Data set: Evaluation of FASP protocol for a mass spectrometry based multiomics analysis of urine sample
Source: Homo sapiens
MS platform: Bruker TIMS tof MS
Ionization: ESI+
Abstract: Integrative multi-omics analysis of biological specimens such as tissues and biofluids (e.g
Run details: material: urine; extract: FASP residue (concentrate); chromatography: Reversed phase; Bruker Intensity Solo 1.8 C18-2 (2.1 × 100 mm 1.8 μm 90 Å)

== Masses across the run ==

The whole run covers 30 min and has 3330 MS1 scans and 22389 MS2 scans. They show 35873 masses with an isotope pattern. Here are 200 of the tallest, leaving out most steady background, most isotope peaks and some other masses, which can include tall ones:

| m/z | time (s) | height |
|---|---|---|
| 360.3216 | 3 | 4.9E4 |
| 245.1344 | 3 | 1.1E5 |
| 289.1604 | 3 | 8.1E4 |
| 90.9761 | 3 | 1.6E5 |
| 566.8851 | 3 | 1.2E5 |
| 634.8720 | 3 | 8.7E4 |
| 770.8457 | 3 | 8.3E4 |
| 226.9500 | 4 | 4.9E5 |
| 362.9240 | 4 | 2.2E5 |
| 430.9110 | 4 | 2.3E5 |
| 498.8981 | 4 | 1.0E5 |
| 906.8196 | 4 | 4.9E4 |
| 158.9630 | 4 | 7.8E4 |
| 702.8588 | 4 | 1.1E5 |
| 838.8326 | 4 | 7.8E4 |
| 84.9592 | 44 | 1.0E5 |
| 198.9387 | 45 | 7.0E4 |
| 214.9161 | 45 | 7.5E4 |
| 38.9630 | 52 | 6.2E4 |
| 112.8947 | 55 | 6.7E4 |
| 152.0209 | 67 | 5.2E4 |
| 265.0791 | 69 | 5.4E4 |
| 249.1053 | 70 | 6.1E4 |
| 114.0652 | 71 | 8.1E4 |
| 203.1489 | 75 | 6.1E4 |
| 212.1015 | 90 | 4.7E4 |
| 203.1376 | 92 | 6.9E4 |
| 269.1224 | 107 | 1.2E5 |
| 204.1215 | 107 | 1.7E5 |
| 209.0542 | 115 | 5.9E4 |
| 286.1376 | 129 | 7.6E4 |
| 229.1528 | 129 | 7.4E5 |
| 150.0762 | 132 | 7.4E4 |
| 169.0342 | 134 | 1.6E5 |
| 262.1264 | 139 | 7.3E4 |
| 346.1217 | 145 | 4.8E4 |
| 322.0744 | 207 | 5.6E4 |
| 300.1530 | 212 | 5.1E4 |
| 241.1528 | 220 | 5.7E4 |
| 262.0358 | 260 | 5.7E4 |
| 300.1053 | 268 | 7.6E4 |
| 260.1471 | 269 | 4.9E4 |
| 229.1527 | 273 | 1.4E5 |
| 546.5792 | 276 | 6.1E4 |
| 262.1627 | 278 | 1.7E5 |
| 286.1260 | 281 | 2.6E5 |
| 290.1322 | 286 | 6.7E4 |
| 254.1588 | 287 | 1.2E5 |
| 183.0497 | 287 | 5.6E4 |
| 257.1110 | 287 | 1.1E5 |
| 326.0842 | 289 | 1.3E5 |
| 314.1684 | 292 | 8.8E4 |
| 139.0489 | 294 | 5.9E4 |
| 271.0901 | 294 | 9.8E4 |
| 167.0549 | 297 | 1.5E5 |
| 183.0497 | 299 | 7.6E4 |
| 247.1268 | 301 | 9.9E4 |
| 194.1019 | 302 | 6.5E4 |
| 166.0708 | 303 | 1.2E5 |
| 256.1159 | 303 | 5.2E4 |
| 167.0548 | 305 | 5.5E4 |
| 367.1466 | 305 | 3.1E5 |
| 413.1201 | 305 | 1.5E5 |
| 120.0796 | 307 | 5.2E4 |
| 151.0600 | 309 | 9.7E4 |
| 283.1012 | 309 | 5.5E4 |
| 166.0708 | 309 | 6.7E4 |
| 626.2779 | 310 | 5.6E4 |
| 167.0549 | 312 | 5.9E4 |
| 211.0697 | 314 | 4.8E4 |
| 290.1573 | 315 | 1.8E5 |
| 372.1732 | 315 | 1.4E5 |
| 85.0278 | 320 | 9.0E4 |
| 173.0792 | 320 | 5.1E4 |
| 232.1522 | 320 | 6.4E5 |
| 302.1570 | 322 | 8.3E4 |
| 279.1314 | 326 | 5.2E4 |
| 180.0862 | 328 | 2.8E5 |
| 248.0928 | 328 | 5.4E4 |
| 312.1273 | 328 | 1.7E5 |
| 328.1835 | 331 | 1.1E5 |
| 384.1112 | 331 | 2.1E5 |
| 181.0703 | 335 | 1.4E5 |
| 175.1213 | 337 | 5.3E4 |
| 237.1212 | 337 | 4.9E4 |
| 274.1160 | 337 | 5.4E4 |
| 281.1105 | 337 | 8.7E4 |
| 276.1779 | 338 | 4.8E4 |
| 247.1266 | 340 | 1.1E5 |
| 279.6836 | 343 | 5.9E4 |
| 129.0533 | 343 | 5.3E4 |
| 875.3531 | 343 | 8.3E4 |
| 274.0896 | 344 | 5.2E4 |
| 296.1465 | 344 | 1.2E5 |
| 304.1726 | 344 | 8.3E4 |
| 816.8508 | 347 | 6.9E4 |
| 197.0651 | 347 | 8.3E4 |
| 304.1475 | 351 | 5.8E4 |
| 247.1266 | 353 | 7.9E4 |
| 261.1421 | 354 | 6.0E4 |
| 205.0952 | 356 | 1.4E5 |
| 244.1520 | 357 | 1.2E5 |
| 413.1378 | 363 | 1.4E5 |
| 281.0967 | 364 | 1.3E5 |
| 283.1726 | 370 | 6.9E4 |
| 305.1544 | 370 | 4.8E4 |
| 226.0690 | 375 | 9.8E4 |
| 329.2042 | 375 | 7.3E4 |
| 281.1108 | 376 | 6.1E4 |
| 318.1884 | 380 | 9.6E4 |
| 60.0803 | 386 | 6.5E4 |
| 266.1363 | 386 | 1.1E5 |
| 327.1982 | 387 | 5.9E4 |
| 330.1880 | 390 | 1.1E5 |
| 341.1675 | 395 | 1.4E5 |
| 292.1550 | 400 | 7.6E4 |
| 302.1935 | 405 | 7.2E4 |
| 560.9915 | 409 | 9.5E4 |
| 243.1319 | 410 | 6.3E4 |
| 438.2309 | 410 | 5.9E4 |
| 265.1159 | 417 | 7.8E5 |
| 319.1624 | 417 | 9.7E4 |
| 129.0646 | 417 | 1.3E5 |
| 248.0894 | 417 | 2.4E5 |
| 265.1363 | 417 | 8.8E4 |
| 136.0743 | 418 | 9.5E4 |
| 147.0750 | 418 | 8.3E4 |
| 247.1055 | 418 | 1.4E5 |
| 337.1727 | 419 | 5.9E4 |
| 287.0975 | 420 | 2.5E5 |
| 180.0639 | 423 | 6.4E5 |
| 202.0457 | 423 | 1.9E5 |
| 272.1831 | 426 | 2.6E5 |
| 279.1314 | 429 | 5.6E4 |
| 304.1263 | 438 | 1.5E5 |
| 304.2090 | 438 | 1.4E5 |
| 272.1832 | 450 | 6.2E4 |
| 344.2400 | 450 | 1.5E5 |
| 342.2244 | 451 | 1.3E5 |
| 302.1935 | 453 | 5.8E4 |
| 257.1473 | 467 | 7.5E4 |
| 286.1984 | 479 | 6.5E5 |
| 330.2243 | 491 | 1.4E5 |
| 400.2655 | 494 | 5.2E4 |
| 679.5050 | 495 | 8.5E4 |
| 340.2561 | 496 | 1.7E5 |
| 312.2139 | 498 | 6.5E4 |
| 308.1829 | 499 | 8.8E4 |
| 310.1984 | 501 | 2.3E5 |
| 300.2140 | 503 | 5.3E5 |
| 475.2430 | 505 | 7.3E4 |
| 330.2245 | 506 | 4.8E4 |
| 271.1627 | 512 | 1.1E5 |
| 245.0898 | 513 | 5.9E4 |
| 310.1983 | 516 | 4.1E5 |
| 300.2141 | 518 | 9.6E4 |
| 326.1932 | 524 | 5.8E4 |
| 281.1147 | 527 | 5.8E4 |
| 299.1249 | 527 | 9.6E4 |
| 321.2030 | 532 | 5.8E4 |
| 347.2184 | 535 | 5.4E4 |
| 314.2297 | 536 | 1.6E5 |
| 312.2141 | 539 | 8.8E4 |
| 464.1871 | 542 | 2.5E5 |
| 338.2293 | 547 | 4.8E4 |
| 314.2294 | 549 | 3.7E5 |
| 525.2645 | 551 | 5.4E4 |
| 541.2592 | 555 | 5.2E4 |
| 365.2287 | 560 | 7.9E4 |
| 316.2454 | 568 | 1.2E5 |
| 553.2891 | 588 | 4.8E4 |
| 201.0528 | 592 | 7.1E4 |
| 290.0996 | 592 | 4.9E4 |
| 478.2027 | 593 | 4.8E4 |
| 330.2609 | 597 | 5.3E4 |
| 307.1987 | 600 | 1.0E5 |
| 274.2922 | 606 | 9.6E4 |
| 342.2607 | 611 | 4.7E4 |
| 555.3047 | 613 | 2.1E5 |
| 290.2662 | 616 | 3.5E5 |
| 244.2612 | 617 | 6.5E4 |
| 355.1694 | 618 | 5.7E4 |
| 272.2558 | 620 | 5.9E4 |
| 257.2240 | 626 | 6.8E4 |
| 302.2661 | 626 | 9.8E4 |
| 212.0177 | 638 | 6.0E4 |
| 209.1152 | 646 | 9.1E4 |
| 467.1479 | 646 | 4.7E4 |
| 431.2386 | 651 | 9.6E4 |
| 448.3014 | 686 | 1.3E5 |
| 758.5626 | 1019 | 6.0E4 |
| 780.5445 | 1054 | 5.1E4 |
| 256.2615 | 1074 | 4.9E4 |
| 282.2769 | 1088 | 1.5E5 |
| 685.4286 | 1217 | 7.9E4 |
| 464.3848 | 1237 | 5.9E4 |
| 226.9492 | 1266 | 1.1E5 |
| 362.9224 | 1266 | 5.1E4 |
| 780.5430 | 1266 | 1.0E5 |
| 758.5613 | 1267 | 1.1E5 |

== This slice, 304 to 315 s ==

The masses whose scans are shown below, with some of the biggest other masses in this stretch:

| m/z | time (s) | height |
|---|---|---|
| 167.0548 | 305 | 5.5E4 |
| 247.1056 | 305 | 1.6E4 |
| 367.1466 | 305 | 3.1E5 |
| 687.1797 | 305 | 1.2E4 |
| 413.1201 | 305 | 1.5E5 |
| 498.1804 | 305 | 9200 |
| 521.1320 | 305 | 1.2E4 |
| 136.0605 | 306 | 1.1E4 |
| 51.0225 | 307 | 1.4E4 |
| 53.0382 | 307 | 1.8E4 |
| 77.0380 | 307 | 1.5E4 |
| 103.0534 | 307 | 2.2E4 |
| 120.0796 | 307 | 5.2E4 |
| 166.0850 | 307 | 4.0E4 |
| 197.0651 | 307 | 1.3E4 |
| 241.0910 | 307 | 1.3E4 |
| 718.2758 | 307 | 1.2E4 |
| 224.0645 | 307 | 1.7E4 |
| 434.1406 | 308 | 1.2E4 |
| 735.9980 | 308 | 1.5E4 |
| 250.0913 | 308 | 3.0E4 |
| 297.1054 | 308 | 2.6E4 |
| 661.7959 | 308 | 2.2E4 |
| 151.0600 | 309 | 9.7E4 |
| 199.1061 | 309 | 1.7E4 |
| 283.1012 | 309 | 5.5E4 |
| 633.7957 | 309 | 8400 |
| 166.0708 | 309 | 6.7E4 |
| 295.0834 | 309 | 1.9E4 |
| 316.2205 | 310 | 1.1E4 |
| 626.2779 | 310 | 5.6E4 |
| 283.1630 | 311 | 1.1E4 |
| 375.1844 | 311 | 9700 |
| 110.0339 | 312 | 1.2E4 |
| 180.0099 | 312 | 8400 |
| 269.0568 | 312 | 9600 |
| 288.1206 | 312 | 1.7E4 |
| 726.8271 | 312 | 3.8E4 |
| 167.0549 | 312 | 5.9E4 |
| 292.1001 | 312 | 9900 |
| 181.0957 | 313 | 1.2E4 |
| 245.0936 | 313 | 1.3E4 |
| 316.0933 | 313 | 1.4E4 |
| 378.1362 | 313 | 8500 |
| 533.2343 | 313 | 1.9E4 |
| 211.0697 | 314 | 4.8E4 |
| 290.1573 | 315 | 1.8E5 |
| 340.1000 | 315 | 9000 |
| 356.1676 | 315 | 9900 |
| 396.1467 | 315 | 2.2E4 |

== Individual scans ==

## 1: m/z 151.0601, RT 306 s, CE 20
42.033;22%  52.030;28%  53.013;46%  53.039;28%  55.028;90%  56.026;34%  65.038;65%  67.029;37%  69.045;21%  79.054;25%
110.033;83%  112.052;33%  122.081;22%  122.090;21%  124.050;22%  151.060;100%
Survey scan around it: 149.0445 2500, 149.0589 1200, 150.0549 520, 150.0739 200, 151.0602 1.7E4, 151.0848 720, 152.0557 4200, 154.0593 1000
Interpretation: The ion is C6H7N4O+. Confidence 0.99.
Fragment ions: m/z 42.033 C2H4N+ (loss of C4H3N3O); m/z 53.013 C2HN2+ (loss of C4H6N2O); m/z 53.039 C4H5+ (loss of C2H2N4O); m/z 55.028 C2H3N2+ (loss of C4H4N2O); m/z 67.029 C3H3N2+ (loss of C3H4N2O); m/z 69.045 C3H5N2+ (loss of C3H2N2O); m/z 124.050 C5H6N3O+ (loss of HCN); m/z 151.060 C6H7N4O+ precursor

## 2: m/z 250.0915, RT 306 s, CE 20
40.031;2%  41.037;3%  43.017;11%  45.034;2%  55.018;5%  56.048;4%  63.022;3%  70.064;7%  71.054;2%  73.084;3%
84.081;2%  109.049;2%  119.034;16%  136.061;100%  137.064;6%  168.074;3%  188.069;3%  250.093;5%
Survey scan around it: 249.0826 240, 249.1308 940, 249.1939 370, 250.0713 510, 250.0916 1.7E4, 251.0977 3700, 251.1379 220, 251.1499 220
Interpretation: Low-mass fragments fit 136.061 C5H6N5+, 70.064 C4H8N+, 55.018 C3H3O+, 43.017 C2H3O+. Ranked ion formulas (unconfirmed): C10H12N5O3+ 0.39.

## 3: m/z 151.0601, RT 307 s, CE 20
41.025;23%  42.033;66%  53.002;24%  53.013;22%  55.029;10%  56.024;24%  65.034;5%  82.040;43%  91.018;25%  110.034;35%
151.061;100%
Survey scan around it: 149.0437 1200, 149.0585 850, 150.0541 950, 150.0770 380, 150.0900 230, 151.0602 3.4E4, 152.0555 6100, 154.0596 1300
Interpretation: The ion is C6H7N4O+. Confidence 1.00.
Fragment ions: m/z 42.033 C2H4N+ (loss of C4H3N3O); m/z 53.002 C3HO+ (loss of C3H6N4); m/z 53.013 C2HN2+ (loss of C4H6N2O); m/z 55.029 C2H3N2+ (loss of C4H4N2O); m/z 110.034 C4H4N3O+ (loss of C2H3N); m/z 151.061 C6H7N4O+ precursor

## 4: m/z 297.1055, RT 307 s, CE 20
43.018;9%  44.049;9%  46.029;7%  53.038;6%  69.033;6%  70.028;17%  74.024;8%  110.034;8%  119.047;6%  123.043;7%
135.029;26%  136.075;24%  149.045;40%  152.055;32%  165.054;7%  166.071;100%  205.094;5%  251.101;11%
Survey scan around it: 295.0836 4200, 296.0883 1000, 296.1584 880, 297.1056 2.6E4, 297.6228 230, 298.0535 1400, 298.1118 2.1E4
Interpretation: Mass differences fit CH2O2 to 251.101. Low-mass fragments fit 166.071 C6H8N5O+, 149.045 C6H5N4O+, 135.029 C5H3N4O+, 123.043 C7H7O2+, 110.034 C4H4N3O+, 70.028 C3H4NO+, 69.033 C4H5O+, 53.038 C4H5+, 44.049 C2H6N+, 43.018 C2H3O+.

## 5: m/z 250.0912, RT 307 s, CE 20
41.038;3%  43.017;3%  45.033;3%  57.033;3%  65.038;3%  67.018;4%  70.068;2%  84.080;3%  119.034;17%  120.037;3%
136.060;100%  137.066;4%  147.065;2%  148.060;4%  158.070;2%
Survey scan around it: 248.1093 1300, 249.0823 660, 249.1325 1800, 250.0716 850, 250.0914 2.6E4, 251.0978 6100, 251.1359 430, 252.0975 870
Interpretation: The ion is best explained as C10H12N5O3+.
Fragment ions: m/z 119.034 C5H3N4+ (loss of C5H9NO3); m/z 136.060 C5H6N5+ (loss of C5H6O3); m/z 148.060 C6H6N5+ (loss of C4H6O3)

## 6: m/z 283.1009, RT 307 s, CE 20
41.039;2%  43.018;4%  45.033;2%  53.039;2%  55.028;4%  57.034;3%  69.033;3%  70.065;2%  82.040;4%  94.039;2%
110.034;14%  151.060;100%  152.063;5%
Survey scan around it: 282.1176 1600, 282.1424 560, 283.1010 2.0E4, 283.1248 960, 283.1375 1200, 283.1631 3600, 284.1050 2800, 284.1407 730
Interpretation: 1-Methylinosine, C11H14N4O5, [M+H]+, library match (level 2). SMILES Cn1cnc2c(ncn2C2OC(CO)C(O)C2O)c1=O.
Fragment ions: m/z 55.028 C2H3N2+; m/z 57.034 C3H5O+; m/z 82.040 C3H4N3+; m/z 94.039 C4H4N3+ (loss of C7H11NO5); m/z 110.034 C4H4N3O+ (loss of C7H11NO4); m/z 151.060 C6H7N4O+ from *n1cnc2c(=O)n(C)cnc21

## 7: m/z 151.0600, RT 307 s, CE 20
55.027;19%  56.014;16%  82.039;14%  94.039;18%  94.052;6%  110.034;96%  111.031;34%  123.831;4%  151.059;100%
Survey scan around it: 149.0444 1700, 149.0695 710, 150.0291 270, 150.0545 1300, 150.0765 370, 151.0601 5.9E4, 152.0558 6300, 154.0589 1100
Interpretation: Comes out with scan 6, which has this ion among its fragments, so it may be a piece formed before the scan. Without that clue: The ion is C6H7N4O+. Confidence 1.00. Likely class: Imidazopyrimidines.
Fragment ions: m/z 56.014 C2H2NO+ (loss of C4H5N3); m/z 82.039 C3H4N3+ (loss of C3H3NO); m/z 94.039 C4H4N3+ (loss of C2H3NO); m/z 110.034 C4H4N3O+ (loss of C2H3N); m/z 151.059 C6H7N4O+ precursor

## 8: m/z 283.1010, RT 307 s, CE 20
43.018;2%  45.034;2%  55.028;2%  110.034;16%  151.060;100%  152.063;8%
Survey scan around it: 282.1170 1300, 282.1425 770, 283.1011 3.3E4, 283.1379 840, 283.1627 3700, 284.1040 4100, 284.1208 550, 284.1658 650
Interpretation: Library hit: 1-Methylinosine; C11H14N4O5; [M+H]+; Cn1cnc2c(ncn2C2OC(CO)C(O)C2O)c1=O.
Fragment ions: m/z 55.028 C2H3N2+; m/z 110.034 C4H4N3O+ (loss of C7H11NO4); m/z 151.060 C6H7N4O+ from *n1cnc2c(=O)n(C)cnc21

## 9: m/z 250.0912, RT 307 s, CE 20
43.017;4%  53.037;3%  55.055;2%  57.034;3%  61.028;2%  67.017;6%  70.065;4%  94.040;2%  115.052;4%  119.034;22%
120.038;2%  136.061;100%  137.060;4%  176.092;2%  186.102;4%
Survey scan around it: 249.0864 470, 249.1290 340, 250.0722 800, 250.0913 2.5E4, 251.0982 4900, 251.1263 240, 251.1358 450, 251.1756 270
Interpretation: The ion is best explained as C10H12N5O3+.
Fragment ions: m/z 43.017 C2H3O+; m/z 67.017 C4H3O+ (loss of C6H9N5O2); m/z 119.034 C5H3N4+ (loss of C5H9NO3); m/z 136.061 C5H6N5+ (loss of C5H6O3)

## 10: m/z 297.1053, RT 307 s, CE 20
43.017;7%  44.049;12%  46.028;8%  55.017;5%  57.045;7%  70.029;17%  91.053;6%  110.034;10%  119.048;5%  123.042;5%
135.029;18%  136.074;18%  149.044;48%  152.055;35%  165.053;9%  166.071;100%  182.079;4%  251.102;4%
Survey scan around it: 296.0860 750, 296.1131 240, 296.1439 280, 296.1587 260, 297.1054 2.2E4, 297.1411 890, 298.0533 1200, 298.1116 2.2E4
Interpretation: Tentatively NC(CC(=O)NC(Cc1ccc(O)cc1)C(=O)O)C(=O)O (C13H16N2O6, [M+H]+). This scan alone may not settle the call. Confidence 0.57.
Fragment ions: m/z 43.017 C2H3O+; m/z 44.049 C2H6N+; m/z 46.028 CH4NO+; m/z 55.017 C3H3O+; m/z 57.045 C2H5N2+; m/z 70.029 C3H4NO+; m/z 91.053 C7H7+; m/z 119.048 C8H7O+ (loss of C5H10N2O5); m/z 135.029 C4H7O5+ (loss of C9H10N2O); m/z 136.074 C8H10NO+ (loss of C5H7NO5); m/z 152.055 C4H10NO5+ (loss of C9H7NO); m/z 165.053 C9H9O3+ (loss of C4H8N2O3); m/z 166.071 C5H12NO5+ (loss of C8H5NO)
Possible structures for C13H16N2O6 [M+H]+ (probability): NC(CC(=O)NC(Cc1ccc(O)cc1)C(=O)O)C(=O)O 57%; Aspartyltyrosine, NC(CC(=O)O)C(=O)NC(Cc1ccc(O)cc1)C(=O)O 8%; other 35%

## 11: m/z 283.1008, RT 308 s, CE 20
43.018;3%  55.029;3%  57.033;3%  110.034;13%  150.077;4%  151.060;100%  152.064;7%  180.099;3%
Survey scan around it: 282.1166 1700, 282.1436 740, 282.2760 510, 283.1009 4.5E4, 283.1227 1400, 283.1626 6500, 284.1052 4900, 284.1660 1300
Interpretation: Tentatively 1-Methylinosine, Cn1cnc2c(ncn2C2OC(CO)C(O)C2O)c1=O (C11H14N4O5, [M+H]+). Confidence 0.51. Likely class: Purine nucleosides.
Fragment ions: m/z 110.034 C4H4N3O+ (loss of C7H11NO4); m/z 151.060 C6H7N4O+ (loss of C5H8O4)
Possible structures for C11H14N4O5 [M+H]+ (probability): 1-Methylinosine, Cn1cnc2c(ncn2C2OC(CO)C(O)C2O)c1=O 51%; 6-O-methylinosine, COc1ncnc2c1ncn2C1OC(CO)C(O)C1O 10%; other 39%

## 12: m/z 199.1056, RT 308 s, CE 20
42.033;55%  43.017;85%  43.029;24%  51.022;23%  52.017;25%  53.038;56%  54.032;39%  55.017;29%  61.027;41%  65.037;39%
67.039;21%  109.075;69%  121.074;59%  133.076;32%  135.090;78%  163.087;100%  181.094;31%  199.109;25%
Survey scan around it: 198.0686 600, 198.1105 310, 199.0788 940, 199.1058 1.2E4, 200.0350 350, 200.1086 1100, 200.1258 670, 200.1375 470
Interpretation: C9H15N2O3+; most likely C9H14N2O3 as [M+H]+. No structure assigned. Confidence 0.90.
Fragment ions: m/z 42.033 C2H4N+ (loss of C7H11NO3); m/z 43.017 C2H3O+ (loss of C7H12N2O2); m/z 51.022 C4H3+ (loss of C5H12N2O3); m/z 52.017 C3H2N+ (loss of C6H13NO3); m/z 53.038 C4H5+ (loss of C5H10N2O3); m/z 54.032 C3H4N+ (loss of C6H11NO3); m/z 55.017 C3H3O+ (loss of C6H12N2O2); m/z 61.027 C2H5O2+ (loss of C7H10N2O); m/z 65.037 C5H5+ (loss of C4H10N2O3); m/z 109.075 C6H9N2+ (loss of C3H6O3); m/z 133.076 C8H9N2+; m/z 135.090 C8H11N2+ (loss of CH2O2 + H2O)
Possible structures for C9H14N2O3 [M+H]+ (probability): 2-Methyl-3-(2',3',4'-trihydroxybutyl)pyrazine, Cc1nccnc1CC(O)C(O)CO 28%; 4-(6-methylpyrazin-2-yl)butane-1,2,3-triol, Cc1cncc(CC(O)C(O)CO)n1 14%; other 58%

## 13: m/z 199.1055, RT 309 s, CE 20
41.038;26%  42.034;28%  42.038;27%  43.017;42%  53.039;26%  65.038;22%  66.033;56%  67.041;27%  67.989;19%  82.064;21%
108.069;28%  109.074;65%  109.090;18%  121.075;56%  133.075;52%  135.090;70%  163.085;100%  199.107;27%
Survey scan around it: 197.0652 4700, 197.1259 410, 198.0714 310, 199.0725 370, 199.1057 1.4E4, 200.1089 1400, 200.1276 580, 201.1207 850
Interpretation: Ion formula probably C9H15N2O3+. Confidence 0.59.
Fragment ions: m/z 41.038 C3H5+ (loss of C6H10N2O3); m/z 42.034 C2H4N+ (loss of C7H11NO3); m/z 43.017 C2H3O+ (loss of C7H12N2O2); m/z 53.039 C4H5+ (loss of C5H10N2O3); m/z 65.038 C5H5+ (loss of C4H10N2O3); m/z 66.033 C4H4N+ (loss of C5H11NO3); m/z 67.989 C3O2+•; m/z 82.064 C5H8N+ (loss of C4H7NO3); m/z 121.075 C7H9N2+ (loss of C2H6O3); m/z 133.075 C8H9N2+; m/z 135.090 C8H11N2+ (loss of CH2O2 + H2O); m/z 163.085 C9H11N2O+ (loss of 2 H2O); m/z 199.107 C9H15N2O3+ precursor

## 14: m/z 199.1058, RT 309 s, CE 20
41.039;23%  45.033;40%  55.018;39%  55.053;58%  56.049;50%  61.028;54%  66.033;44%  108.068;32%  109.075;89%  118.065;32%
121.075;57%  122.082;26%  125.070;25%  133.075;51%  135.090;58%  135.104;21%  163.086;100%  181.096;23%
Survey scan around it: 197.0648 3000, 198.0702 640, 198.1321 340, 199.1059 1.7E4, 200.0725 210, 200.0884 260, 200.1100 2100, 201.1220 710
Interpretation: Ion formula probably C9H15N2O3+. Confidence 0.90.
Fragment ions: m/z 41.039 C3H5+ (loss of C6H10N2O3); m/z 45.033 C2H5O+ (loss of C7H10N2O2); m/z 55.018 C3H3O+ (loss of C6H12N2O2); m/z 55.053 C4H7+ (loss of C5H8N2O3); m/z 56.049 C3H6N+ (loss of C6H9NO3); m/z 61.028 C2H5O2+ (loss of C7H10N2O); m/z 66.033 C4H4N+ (loss of C5H11NO3); m/z 108.068 C6H8N2+•; m/z 109.075 C6H9N2+ (loss of C3H6O3); m/z 118.065 C8H8N+; m/z 121.075 C7H9N2+ (loss of C2H6O3); m/z 122.082 C7H10N2+•; m/z 125.070 C6H9N2O+ (loss of C3H6O2); m/z 133.075 C8H9N2+; m/z 135.090 C8H11N2+ (loss of CH2O2 + H2O); m/z 163.086 C9H11N2O+ (loss of 2 H2O); m/z 181.096 C9H13N2O2+ (loss of H2O)

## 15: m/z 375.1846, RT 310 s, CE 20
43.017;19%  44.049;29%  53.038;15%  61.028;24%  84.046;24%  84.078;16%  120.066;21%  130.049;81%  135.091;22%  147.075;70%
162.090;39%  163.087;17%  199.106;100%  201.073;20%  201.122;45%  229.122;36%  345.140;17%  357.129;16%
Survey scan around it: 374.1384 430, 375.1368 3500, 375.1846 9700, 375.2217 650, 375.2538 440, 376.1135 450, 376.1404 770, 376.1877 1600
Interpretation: Low-mass fragments fit 162.090 C10H12NO+, 147.075 C5H11N2O3+, 135.091 C8H11N2+, 130.049 C5H8NO3+, 61.028 C2H5O2+, 53.038 C4H5+, 44.049 C2H6N+, 43.017 C2H3O+.

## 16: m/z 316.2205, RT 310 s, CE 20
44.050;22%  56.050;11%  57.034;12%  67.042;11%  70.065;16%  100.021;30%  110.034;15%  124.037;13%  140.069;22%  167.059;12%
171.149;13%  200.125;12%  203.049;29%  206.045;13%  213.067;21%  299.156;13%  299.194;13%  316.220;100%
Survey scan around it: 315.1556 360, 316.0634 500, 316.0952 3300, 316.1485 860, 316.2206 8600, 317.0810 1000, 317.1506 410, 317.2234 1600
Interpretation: Ion formula probably C15H30N3O4+. The call may need more than this one scan. Confidence 0.58.
Fragment ions: m/z 44.050 C2H6N+; m/z 56.050 C3H6N+; m/z 57.034 C3H5O+; m/z 70.065 C4H8N+; m/z 110.034 C4H4N3O+; m/z 140.069 C7H10NO2+ (loss of C8H20N2O2); m/z 171.149 C9H19N2O+ (loss of C6H11NO3); m/z 299.194 C15H27N2O4+ (loss of NH3); m/z 316.220 C15H30N3O4+ precursor
Possible structures for C15H29N3O4 [M+H]+ (probability): CC(C)C(N)C(=O)NC(C(=O)NC(C(=O)O)C(C)C)C(C)C 41%; other 59%

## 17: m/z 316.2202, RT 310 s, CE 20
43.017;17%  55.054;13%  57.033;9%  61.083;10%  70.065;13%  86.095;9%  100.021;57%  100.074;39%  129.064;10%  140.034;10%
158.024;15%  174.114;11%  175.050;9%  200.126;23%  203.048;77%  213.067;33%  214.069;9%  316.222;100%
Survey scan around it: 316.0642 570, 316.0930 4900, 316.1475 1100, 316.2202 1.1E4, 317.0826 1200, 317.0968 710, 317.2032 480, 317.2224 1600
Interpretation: Ion formula probably C15H30N3O4+. The call may need more than this one scan.

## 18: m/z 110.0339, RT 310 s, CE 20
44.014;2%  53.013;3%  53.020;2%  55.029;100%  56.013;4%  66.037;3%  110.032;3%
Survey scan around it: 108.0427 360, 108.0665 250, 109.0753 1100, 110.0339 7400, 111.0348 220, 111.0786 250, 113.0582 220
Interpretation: The ion is C4H4N3O+. May be an in-source fragment. Confidence 1.00.
Fragment ions: m/z 55.029 C2H3N2+ (loss of C2HNO)

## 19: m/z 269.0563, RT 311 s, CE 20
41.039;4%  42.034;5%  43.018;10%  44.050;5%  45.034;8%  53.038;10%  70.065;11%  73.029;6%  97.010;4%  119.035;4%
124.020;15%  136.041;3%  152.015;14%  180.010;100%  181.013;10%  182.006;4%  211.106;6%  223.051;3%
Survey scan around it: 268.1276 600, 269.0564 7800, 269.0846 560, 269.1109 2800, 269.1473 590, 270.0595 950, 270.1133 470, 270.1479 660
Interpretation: Ion formula probably C11H13N2O4S+. Confidence 0.62.
Fragment ions: m/z 42.034 C2H4N+; m/z 43.018 C2H3O+; m/z 44.050 C2H6N+; m/z 45.034 C2H5O+; m/z 53.038 C4H5+; m/z 70.065 C4H8N+ (loss of C7H5NO4S); m/z 73.029 C3H5O2+ (loss of C8H8N2O2S); m/z 124.020 C6H6NS+ (loss of C5H7NO4); m/z 152.015 C7H6NOS+ (loss of C4H7NO3); m/z 180.010 C8H6NO2S+ (loss of C3H7NO2)

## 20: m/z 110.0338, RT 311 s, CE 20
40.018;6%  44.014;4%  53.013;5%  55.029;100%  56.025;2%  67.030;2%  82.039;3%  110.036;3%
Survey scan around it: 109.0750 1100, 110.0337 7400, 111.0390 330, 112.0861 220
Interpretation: The ion is C4H4N3O+. May be an in-source fragment. Confidence 1.00.
Fragment ions: m/z 40.018 C2H2N+ (loss of C2H2N2O); m/z 53.013 C2HN2+ (loss of C2H3NO); m/z 55.029 C2H3N2+ (loss of C2HNO)

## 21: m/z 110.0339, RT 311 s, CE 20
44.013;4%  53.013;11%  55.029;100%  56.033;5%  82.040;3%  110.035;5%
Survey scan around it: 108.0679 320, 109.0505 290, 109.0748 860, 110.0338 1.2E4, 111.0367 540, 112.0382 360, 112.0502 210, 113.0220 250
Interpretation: The ion is C4H4N3O+. May be an in-source fragment. Confidence 1.00.
Fragment ions: m/z 53.013 C2HN2+ (loss of C2H3NO); m/z 55.029 C2H3N2+ (loss of C2HNO); m/z 110.035 C4H4N3O+ precursor

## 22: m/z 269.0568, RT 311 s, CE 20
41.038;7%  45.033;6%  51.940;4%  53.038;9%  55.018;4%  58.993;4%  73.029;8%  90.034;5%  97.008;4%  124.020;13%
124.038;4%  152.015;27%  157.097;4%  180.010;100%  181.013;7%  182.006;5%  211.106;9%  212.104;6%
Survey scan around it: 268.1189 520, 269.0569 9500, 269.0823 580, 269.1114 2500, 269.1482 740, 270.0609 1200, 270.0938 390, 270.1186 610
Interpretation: Ion formula probably C11H13N2O4S+. Confidence 0.57.
Fragment ions: m/z 41.038 C3H5+; m/z 45.033 C2H5O+; m/z 53.038 C4H5+; m/z 90.034 C6H4N+ (loss of C5H9NO4S); m/z 124.020 C6H6NS+ (loss of C5H7NO4); m/z 124.038 C6H6NO2+ (loss of C5H7NO2S); m/z 152.015 C7H6NOS+ (loss of C4H7NO3); m/z 180.010 C8H6NO2S+ (loss of C3H7NO2)

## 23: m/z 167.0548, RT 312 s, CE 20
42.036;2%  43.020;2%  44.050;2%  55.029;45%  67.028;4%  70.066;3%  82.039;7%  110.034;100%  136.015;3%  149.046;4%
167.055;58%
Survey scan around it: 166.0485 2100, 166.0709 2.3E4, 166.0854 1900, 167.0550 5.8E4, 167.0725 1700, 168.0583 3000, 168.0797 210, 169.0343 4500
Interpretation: C6H6N4O2, seen as [M+H]+. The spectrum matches 1-Methylxanthine, Cn1c(=O)[nH]c2nc[nH]c2c1=O (MSI level 2).
Fragment ions: m/z 55.029 C2H3N2+ (loss of C4H4N2O2); m/z 82.039 C3H4N3+ (loss of C3H3NO2); m/z 110.034 C4H4N3O+ (loss of C2H3NO); m/z 167.055 C6H7N4O2+ precursor

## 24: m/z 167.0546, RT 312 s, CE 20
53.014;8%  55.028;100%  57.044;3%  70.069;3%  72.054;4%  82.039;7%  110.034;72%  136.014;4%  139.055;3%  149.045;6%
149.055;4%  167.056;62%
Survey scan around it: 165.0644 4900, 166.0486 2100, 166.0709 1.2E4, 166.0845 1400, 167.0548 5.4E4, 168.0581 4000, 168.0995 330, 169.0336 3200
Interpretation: The ion is C6H7N4O2+. Confidence 1.00.
Fragment ions: m/z 53.014 C2HN2+ (loss of C4H6N2O2); m/z 55.028 C2H3N2+ (loss of C4H4N2O2); m/z 82.039 C3H4N3+ (loss of C3H3NO2); m/z 110.034 C4H4N3O+ (loss of C2H3NO); m/z 149.045 C6H5N4O+ (loss of H2O); m/z 167.056 C6H7N4O2+ precursor

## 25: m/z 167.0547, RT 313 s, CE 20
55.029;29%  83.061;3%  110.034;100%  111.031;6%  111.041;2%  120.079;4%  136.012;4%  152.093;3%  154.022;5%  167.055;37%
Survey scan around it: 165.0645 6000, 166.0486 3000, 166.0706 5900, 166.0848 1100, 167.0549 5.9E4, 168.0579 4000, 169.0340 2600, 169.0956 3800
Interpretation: The ion is C6H7N4O2+. Confidence 1.00. Likely class: Imidazopyrimidines.
Fragment ions: m/z 55.029 C2H3N2+ (loss of C4H4N2O2); m/z 110.034 C4H4N3O+ (loss of C2H3NO); m/z 167.055 C6H7N4O2+ precursor

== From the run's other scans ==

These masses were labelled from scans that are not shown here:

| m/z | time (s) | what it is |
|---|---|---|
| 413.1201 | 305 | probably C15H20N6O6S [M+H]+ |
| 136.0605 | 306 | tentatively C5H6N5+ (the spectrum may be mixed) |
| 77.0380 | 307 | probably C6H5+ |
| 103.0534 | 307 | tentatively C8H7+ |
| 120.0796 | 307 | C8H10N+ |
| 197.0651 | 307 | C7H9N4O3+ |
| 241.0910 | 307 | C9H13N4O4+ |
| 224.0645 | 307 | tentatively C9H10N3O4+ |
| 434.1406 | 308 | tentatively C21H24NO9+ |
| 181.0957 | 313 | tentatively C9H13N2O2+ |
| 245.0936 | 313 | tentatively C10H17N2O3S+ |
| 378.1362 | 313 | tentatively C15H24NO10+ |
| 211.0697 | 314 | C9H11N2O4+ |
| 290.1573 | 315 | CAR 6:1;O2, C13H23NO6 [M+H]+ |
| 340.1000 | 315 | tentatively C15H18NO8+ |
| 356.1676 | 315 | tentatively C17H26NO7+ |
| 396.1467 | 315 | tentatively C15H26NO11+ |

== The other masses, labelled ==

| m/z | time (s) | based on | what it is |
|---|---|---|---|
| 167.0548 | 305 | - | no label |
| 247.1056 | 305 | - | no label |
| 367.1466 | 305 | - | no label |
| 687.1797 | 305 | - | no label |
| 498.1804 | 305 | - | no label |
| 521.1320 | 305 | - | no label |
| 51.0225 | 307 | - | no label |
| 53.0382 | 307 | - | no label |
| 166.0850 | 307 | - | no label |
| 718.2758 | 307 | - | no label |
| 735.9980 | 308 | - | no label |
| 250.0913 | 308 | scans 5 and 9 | C10H12N5O3+ |
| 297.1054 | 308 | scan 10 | tentatively NC(CC(=O)NC(Cc1ccc(O)cc1)C(=O)O)C(=O)O, C13H16N2O6 [M+H]+ |
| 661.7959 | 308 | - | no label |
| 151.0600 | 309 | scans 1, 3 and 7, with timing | C6H7N4O+, probably an in-source fragment of the molecule that gives 283.1012 (putatively 1-Methylinosine) |
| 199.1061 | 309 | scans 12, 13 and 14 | probably C9H14N2O3 [M+H]+ |
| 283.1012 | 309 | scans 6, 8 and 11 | putatively 1-Methylinosine, C11H14N4O5 [M+H]+ |
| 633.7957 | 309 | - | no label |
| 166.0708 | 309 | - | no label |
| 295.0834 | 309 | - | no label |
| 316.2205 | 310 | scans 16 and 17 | tentatively C15H30N3O4+ |
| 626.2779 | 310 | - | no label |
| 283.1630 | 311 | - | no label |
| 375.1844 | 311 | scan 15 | no label |
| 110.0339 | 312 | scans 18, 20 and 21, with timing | C4H4N3O+, probably an in-source fragment of the molecule that gives 167.0549 (putatively 1-Methylxanthine) |
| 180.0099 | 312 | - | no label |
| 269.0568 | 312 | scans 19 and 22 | tentatively C11H13N2O4S+ |
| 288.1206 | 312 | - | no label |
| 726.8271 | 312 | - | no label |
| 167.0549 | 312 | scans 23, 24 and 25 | putatively 1-Methylxanthine, C6H6N4O2 [M+H]+ |
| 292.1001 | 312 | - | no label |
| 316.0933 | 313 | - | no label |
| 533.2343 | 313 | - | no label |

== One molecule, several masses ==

- At 309 s, 2 masses probably come from one molecule, putatively 1-Methylinosine (C11H14N4O5): 283.1012 [M+H]+ and 151.0600 fragment.
- At 312 s, 2 masses probably come from one molecule, putatively 1-Methylxanthine (C6H6N4O2): 167.0549 [M+H]+ and 110.0339 fragment.